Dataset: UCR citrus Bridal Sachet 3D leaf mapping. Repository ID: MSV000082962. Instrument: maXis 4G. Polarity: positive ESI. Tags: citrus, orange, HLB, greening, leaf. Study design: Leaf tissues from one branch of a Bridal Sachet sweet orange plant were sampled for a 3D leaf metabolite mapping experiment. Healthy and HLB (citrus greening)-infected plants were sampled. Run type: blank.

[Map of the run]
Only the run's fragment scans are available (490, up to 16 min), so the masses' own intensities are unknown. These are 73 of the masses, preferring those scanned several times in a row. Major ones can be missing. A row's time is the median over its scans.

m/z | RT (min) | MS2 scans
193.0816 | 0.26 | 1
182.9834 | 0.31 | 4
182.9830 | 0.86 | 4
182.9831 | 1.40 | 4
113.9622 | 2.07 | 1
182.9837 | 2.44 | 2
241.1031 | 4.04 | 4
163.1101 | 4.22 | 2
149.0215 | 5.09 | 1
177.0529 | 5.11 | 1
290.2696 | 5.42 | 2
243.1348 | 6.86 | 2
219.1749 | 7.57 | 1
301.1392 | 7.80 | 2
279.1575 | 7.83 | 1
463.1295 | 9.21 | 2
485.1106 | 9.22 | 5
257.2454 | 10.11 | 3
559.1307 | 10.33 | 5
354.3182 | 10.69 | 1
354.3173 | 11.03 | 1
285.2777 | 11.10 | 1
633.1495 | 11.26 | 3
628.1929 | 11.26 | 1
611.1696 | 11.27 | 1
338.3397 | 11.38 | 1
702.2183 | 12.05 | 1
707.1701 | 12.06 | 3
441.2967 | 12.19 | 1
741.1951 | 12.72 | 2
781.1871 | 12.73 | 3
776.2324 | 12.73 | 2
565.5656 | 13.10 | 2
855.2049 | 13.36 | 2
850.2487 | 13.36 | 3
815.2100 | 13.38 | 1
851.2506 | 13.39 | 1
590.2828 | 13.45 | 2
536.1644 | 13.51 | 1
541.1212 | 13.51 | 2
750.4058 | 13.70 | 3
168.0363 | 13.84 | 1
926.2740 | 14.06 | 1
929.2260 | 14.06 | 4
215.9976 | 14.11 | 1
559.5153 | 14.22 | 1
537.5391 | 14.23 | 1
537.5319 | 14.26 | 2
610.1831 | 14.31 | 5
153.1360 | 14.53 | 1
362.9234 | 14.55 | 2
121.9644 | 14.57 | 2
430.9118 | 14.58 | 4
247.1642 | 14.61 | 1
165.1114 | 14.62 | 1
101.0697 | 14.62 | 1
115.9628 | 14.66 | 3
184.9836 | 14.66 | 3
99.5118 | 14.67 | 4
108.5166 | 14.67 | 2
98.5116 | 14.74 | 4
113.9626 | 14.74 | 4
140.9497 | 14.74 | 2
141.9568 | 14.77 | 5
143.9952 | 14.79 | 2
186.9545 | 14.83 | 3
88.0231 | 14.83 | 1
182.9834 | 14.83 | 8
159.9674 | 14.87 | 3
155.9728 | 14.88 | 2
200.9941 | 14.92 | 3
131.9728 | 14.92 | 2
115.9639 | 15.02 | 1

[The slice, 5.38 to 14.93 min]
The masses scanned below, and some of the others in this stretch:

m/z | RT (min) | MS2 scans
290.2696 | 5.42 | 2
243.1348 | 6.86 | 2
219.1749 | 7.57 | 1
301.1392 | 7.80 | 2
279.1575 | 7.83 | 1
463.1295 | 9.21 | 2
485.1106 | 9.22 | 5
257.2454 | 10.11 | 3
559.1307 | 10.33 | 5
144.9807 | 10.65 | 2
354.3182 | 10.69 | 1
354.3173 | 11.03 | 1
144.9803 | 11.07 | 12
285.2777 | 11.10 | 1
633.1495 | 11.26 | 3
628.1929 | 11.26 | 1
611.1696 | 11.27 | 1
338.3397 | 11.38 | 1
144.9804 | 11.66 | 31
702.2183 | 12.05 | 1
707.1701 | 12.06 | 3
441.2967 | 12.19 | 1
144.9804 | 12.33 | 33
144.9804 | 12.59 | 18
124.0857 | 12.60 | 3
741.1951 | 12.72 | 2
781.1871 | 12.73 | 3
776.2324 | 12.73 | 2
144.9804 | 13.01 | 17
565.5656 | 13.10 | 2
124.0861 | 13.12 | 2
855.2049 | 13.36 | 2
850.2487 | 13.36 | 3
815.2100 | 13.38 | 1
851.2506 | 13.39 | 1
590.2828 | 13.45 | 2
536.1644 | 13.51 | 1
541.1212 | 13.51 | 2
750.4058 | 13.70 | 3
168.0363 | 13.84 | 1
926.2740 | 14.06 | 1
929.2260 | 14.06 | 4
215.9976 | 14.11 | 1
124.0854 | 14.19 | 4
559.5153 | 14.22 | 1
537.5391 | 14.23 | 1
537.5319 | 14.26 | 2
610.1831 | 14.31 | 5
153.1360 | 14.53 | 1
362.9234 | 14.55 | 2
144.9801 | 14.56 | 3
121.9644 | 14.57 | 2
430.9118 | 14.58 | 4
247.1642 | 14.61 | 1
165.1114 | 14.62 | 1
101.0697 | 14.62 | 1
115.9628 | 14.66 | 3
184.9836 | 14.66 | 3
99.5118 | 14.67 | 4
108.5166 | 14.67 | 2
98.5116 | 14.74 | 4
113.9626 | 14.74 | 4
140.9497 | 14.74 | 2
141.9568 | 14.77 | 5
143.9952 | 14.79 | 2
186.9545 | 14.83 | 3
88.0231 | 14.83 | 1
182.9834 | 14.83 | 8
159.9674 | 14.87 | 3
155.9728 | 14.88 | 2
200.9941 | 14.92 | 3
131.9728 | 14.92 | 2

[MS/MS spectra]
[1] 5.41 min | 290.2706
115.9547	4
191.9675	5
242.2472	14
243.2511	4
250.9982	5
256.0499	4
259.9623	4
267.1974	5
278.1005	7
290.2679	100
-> Best ion formula, uncertain: C16H36NO3+. A better scan would help confirm this.

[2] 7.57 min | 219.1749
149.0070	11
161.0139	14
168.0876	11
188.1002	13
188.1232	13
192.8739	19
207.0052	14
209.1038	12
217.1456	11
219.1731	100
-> Best ion formula, uncertain: C15H23O+. A better scan would help confirm this. Much of the strong signal is not assigned to this ion.

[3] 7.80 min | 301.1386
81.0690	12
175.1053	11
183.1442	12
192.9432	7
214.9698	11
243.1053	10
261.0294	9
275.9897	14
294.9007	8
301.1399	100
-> Best ion formula, uncertain: C16H22NaO4+. A better scan would help confirm this.

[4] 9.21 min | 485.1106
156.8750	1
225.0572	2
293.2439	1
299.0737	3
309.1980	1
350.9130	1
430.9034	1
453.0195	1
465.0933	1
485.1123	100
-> Best ion formula, uncertain: C23H21F3N2NaO3S+. This ion alone may not settle the call.

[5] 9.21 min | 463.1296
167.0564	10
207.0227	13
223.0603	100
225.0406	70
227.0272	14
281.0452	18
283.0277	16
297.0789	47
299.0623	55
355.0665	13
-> Likely siloxane background ion.

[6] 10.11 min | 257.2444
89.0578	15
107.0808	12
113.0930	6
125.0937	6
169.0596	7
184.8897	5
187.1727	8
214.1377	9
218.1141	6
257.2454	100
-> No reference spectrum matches. No formula scored well.

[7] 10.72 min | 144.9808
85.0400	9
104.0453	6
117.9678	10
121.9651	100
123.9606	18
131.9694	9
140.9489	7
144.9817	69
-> Likely inorganic or metal-containing ion.

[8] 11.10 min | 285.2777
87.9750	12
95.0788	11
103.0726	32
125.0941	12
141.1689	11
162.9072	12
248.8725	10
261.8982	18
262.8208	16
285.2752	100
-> Best ion formula, uncertain: C18H37O2+. A better scan would help confirm this. Much of the strong signal is not assigned to this ion.

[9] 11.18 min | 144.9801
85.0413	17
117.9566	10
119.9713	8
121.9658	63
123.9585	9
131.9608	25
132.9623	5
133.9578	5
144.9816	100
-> Likely inorganic or metal-containing ion.

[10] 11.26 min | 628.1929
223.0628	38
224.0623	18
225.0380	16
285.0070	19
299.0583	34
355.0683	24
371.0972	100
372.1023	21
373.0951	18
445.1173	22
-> Likely siloxane background ion.

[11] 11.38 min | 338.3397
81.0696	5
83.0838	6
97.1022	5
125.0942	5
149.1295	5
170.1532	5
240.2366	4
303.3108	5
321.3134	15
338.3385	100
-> Tentatively the lipid FA 22:1 amide (C22H43NO, [M+H]+).

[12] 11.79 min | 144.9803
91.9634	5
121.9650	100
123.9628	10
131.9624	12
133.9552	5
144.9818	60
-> Likely inorganic or metal-containing ion.

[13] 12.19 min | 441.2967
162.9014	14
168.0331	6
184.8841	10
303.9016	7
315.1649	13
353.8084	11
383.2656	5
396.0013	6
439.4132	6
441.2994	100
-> Ion formula C26H42NaO4+; adduct and structure open. This ion alone may not settle the call.

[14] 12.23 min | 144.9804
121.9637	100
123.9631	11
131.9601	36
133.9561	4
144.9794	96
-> Likely inorganic or metal-containing ion.

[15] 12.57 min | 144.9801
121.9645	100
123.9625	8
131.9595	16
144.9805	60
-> Likely inorganic or metal-containing ion.

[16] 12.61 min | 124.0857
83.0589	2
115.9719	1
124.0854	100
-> Ion formula C6H10N3+; adduct and structure open. A better scan would help confirm this.
Assigned peaks:
  83.0589 = C4H7N2+ (loss of C2H3N)
  124.0854 = C6H10N3+ (precursor)

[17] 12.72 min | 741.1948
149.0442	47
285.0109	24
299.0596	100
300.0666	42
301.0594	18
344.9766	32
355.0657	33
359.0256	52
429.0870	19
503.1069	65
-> Likely siloxane background ion.

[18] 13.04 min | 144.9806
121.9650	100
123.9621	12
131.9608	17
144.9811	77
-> Likely inorganic or metal-containing ion.

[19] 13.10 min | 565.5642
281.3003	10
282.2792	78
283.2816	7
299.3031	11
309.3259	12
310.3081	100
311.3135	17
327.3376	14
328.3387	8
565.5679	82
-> [M+H]+ of C36H72N2O2; probably N-[2-(hexadecanoylamino)ethyl]octadecanamide, CCCCCCCCCCCCCCCCCC(=O)NCCNC(=O)CCCCCCCCCCCCCCC or a near isomer.
Assigned peaks:
  282.2792 = C18H36NO+
  299.3031 = C18H39N2O+
  309.3259 = C20H41N2+
  310.3081 = C20H40NO+
  327.3376 = C20H43N2O+
  565.5679 = C36H73N2O2+ (precursor)

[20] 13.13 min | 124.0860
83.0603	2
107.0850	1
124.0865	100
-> Ion formula C6H10N3+; adduct and structure open. A better scan would help confirm this.
Assigned peaks:
  83.0603 = C4H7N2+ (loss of C2H3N)
  124.0865 = C6H10N3+ (precursor)

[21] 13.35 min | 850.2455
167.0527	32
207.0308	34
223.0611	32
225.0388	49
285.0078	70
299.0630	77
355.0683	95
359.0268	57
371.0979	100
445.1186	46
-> Likely siloxane background ion. A better scan would help confirm this.

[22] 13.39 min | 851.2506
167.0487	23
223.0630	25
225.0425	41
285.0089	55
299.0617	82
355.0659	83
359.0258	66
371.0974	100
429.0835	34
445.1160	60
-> Likely siloxane background ion.

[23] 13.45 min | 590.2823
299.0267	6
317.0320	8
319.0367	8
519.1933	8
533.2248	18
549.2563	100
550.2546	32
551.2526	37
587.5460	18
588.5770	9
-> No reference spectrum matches. Formula candidates: C27H44NO13+, score 0.09.

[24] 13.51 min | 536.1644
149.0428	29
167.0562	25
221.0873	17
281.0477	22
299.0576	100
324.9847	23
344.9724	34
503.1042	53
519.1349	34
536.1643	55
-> Likely siloxane background ion. A better scan would help confirm this.

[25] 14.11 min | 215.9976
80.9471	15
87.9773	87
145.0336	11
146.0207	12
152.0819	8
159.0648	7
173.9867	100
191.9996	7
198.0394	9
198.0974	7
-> Likely inorganic or metal-containing ion. A better scan would help confirm this.

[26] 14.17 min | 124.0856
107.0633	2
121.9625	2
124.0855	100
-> Ion formula C6H10N3+; adduct and structure open. A better scan would help confirm this.

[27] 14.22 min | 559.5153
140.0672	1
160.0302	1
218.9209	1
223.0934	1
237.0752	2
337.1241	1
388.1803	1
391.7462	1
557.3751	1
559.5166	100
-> Ion formula C34H68N2NaO2+; adduct and structure open. This ion alone may not settle the call.

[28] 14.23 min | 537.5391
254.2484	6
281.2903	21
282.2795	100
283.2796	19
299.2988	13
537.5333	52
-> [M+H]+ of C34H68N2O2; a weak lead is N-[2-(hexadecanoylamino)ethyl]hexadecanamide, CCCCCCCCCCCCCCCC(=O)NCCNC(=O)CCCCCCCCCCCCCCC or something close to it. Likely class: Fatty Acyls. A better scan would help confirm this.
Assigned peaks:
  254.2484 = C16H32NO+
  282.2795 = C18H36NO+
  537.5333 = C34H69N2O2+ (precursor)

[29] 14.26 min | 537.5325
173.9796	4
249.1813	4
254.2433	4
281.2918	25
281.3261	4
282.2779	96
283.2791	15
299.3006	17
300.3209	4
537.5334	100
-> [M+H]+ of C34H68N2O2; a weak lead is N-[2-(hexadecanoylamino)ethyl]hexadecanamide, CCCCCCCCCCCCCCCC(=O)NCCNC(=O)CCCCCCCCCCCCCCC or something close to it. A better scan would help confirm this.
Assigned peaks:
  281.2918 = C18H37N2+
  282.2779 = C18H36NO+
  537.5334 = C34H69N2O2+ (precursor)

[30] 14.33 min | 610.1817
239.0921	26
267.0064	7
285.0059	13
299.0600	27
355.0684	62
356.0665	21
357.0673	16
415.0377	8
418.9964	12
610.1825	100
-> Likely siloxane background ion.

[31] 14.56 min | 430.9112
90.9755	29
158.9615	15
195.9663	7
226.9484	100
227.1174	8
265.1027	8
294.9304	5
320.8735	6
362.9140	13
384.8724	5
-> Likely salt cluster ion.

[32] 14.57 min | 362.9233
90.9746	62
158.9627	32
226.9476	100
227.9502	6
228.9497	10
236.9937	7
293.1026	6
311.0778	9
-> Likely salt cluster ion.

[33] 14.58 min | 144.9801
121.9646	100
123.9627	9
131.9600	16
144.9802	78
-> Likely inorganic or metal-containing ion. A better scan would help confirm this.

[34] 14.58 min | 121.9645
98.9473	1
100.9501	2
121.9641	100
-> Likely inorganic or metal-containing ion. A better scan would help confirm this.

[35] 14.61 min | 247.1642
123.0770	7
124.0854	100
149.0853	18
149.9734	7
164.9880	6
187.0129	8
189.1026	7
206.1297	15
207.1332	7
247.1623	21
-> Ion formula C12H19N6+; adduct and structure open. A better scan would help confirm this.
Assigned peaks:
  124.0854 = C6H10N3+ (loss of C6H9N3)

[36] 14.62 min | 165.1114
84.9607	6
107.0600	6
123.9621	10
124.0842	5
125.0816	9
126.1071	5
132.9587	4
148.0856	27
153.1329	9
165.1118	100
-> Best ion formula, uncertain: C6H14N4Na+. A better scan would help confirm this.

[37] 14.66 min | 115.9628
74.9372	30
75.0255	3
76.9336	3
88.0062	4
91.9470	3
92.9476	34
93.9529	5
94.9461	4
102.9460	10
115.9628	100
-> Likely inorganic or metal-containing ion.

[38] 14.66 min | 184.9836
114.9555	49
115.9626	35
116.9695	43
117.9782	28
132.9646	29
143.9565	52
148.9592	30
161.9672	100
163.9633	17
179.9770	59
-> Likely inorganic or metal-containing ion.

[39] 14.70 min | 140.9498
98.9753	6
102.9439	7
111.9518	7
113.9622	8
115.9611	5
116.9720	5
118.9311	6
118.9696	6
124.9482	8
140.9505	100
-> Likely inorganic or metal-containing ion. A better scan would help confirm this.

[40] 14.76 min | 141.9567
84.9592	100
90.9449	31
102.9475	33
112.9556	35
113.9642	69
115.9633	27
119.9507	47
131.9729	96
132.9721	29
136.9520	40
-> Likely inorganic or metal-containing ion. A better scan would help confirm this.

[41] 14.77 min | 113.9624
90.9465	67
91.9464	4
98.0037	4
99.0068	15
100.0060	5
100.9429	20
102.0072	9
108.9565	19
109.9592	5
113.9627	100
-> Reads as iron adduct ion (FeC2H4NO+). A better scan would help confirm this.

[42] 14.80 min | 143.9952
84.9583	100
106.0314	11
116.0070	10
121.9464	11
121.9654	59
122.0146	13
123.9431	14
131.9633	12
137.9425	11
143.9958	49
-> Likely inorganic or metal-containing ion. A better scan would help confirm this.

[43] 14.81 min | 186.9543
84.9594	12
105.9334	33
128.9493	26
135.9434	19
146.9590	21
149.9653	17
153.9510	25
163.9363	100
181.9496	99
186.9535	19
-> Likely inorganic or metal-containing ion.

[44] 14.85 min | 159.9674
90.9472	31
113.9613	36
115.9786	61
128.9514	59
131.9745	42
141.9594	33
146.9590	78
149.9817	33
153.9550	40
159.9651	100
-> Likely inorganic or metal-containing ion. A better scan would help confirm this.

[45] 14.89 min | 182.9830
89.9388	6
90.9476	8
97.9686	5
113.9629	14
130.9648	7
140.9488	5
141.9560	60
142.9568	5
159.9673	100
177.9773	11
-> Likely inorganic or metal-containing ion.

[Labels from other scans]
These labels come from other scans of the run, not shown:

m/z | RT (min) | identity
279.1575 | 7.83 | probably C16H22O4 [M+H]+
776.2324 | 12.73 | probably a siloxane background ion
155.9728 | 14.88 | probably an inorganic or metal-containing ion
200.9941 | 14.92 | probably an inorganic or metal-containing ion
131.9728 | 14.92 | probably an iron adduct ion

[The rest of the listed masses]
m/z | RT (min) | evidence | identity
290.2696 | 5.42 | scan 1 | tentatively C16H36NO3+
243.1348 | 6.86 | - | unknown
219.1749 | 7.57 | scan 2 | tentatively C15H23O+ (the spectrum may be mixed)
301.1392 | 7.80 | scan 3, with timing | probably [M+Na]+ of the molecule that gives 279.1575 (C16H22O4)
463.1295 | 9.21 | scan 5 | probably a siloxane background ion
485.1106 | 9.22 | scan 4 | tentatively C23H21F3N2NaO3S+
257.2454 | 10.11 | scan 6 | unknown
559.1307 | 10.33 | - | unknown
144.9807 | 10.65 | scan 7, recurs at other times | probably an inorganic or metal-containing ion (perhaps background, or a peak's tail)
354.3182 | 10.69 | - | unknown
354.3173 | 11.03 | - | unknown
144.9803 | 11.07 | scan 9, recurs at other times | probably an inorganic or metal-containing ion (perhaps background, or a peak's tail)
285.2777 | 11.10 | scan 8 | tentatively C18H37O2+ (the spectrum may be mixed)
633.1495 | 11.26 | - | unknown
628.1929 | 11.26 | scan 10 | probably a siloxane background ion
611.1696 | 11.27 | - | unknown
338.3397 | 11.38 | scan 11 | tentatively FA 22:1 amide, C22H43NO [M+H]+, usually a lab contaminant
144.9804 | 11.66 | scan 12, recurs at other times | probably an inorganic or metal-containing ion (perhaps background, or a peak's tail)
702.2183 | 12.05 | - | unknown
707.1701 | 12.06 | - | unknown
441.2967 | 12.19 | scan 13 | probably C26H42NaO4+
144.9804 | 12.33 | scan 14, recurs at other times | probably an inorganic or metal-containing ion (perhaps background, or a peak's tail)
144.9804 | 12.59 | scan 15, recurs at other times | probably an inorganic or metal-containing ion (perhaps background, or a peak's tail)
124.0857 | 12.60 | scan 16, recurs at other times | probably C6H10N3+ (perhaps background, or a peak's tail)
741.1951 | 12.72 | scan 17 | probably a siloxane background ion
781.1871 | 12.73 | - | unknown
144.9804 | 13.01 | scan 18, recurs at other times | probably an inorganic or metal-containing ion (perhaps background, or a peak's tail)
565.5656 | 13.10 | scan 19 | likely N-[2-(hexadecanoylamino)ethyl]octadecanamide or an isomer, C36H72N2O2 [M+H]+, usually a lab contaminant
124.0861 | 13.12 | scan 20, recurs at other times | probably C6H10N3+ (perhaps background, or a peak's tail)
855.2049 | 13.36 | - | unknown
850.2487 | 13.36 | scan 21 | probably a siloxane background ion
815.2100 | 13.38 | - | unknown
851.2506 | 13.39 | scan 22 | probably a siloxane background ion
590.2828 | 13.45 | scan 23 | unknown
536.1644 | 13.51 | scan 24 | probably a siloxane background ion
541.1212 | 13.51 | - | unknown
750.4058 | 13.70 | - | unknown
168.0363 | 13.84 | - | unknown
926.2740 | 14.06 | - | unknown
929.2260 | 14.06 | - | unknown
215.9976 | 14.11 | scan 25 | probably an inorganic or metal-containing ion
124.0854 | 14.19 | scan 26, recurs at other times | probably C6H10N3+ (perhaps background, or a peak's tail)
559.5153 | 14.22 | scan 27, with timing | probably [M+Na]+ of the molecule that gives 537.5319 (tentatively N-[2-(hexadecanoylamino)ethyl]hexadecanamide or an isomer), usually a lab contaminant
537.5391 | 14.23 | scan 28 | tentatively N-[2-(hexadecanoylamino)ethyl]hexadecanamide or an isomer, C34H68N2O2 [M+H]+, usually a lab contaminant
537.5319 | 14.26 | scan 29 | tentatively N-[2-(hexadecanoylamino)ethyl]hexadecanamide or an isomer, C34H68N2O2 [M+H]+, usually a lab contaminant
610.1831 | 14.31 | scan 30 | probably a siloxane background ion
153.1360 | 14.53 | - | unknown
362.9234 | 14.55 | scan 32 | probably a salt cluster ion
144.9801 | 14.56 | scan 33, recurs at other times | probably an inorganic or metal-containing ion (perhaps background, or a peak's tail)
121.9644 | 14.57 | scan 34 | probably an inorganic or metal-containing ion
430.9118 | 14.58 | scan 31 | probably a salt cluster ion
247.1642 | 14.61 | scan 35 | probably C12H19N6+
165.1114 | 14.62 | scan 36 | tentatively C6H14N4Na+
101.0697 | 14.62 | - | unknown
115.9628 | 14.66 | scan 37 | probably an inorganic or metal-containing ion
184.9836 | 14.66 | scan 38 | probably an inorganic or metal-containing ion
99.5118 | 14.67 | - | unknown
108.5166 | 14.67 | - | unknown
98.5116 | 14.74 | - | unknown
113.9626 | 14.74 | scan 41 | probably an iron adduct ion
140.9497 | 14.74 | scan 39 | probably an inorganic or metal-containing ion
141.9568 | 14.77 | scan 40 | probably an inorganic or metal-containing ion
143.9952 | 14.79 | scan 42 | probably an inorganic or metal-containing ion
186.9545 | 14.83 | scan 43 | probably an inorganic or metal-containing ion
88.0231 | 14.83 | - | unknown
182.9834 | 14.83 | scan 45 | probably an inorganic or metal-containing ion
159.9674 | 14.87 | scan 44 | probably an inorganic or metal-containing ion

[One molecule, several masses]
- At 7.83 min, 2 masses probably come from one molecule, C16H22O4: 279.1575 [M+H]+ and 301.1392 [M+Na]+.
- At 14.26 min, 2 masses probably come from one molecule, tentatively N-[2-(hexadecanoylamino)ethyl]hexadecanamide or an isomer (C34H68N2O2), usually a lab contaminant: 537.5319 [M+H]+ and 559.5153 [M+Na]+.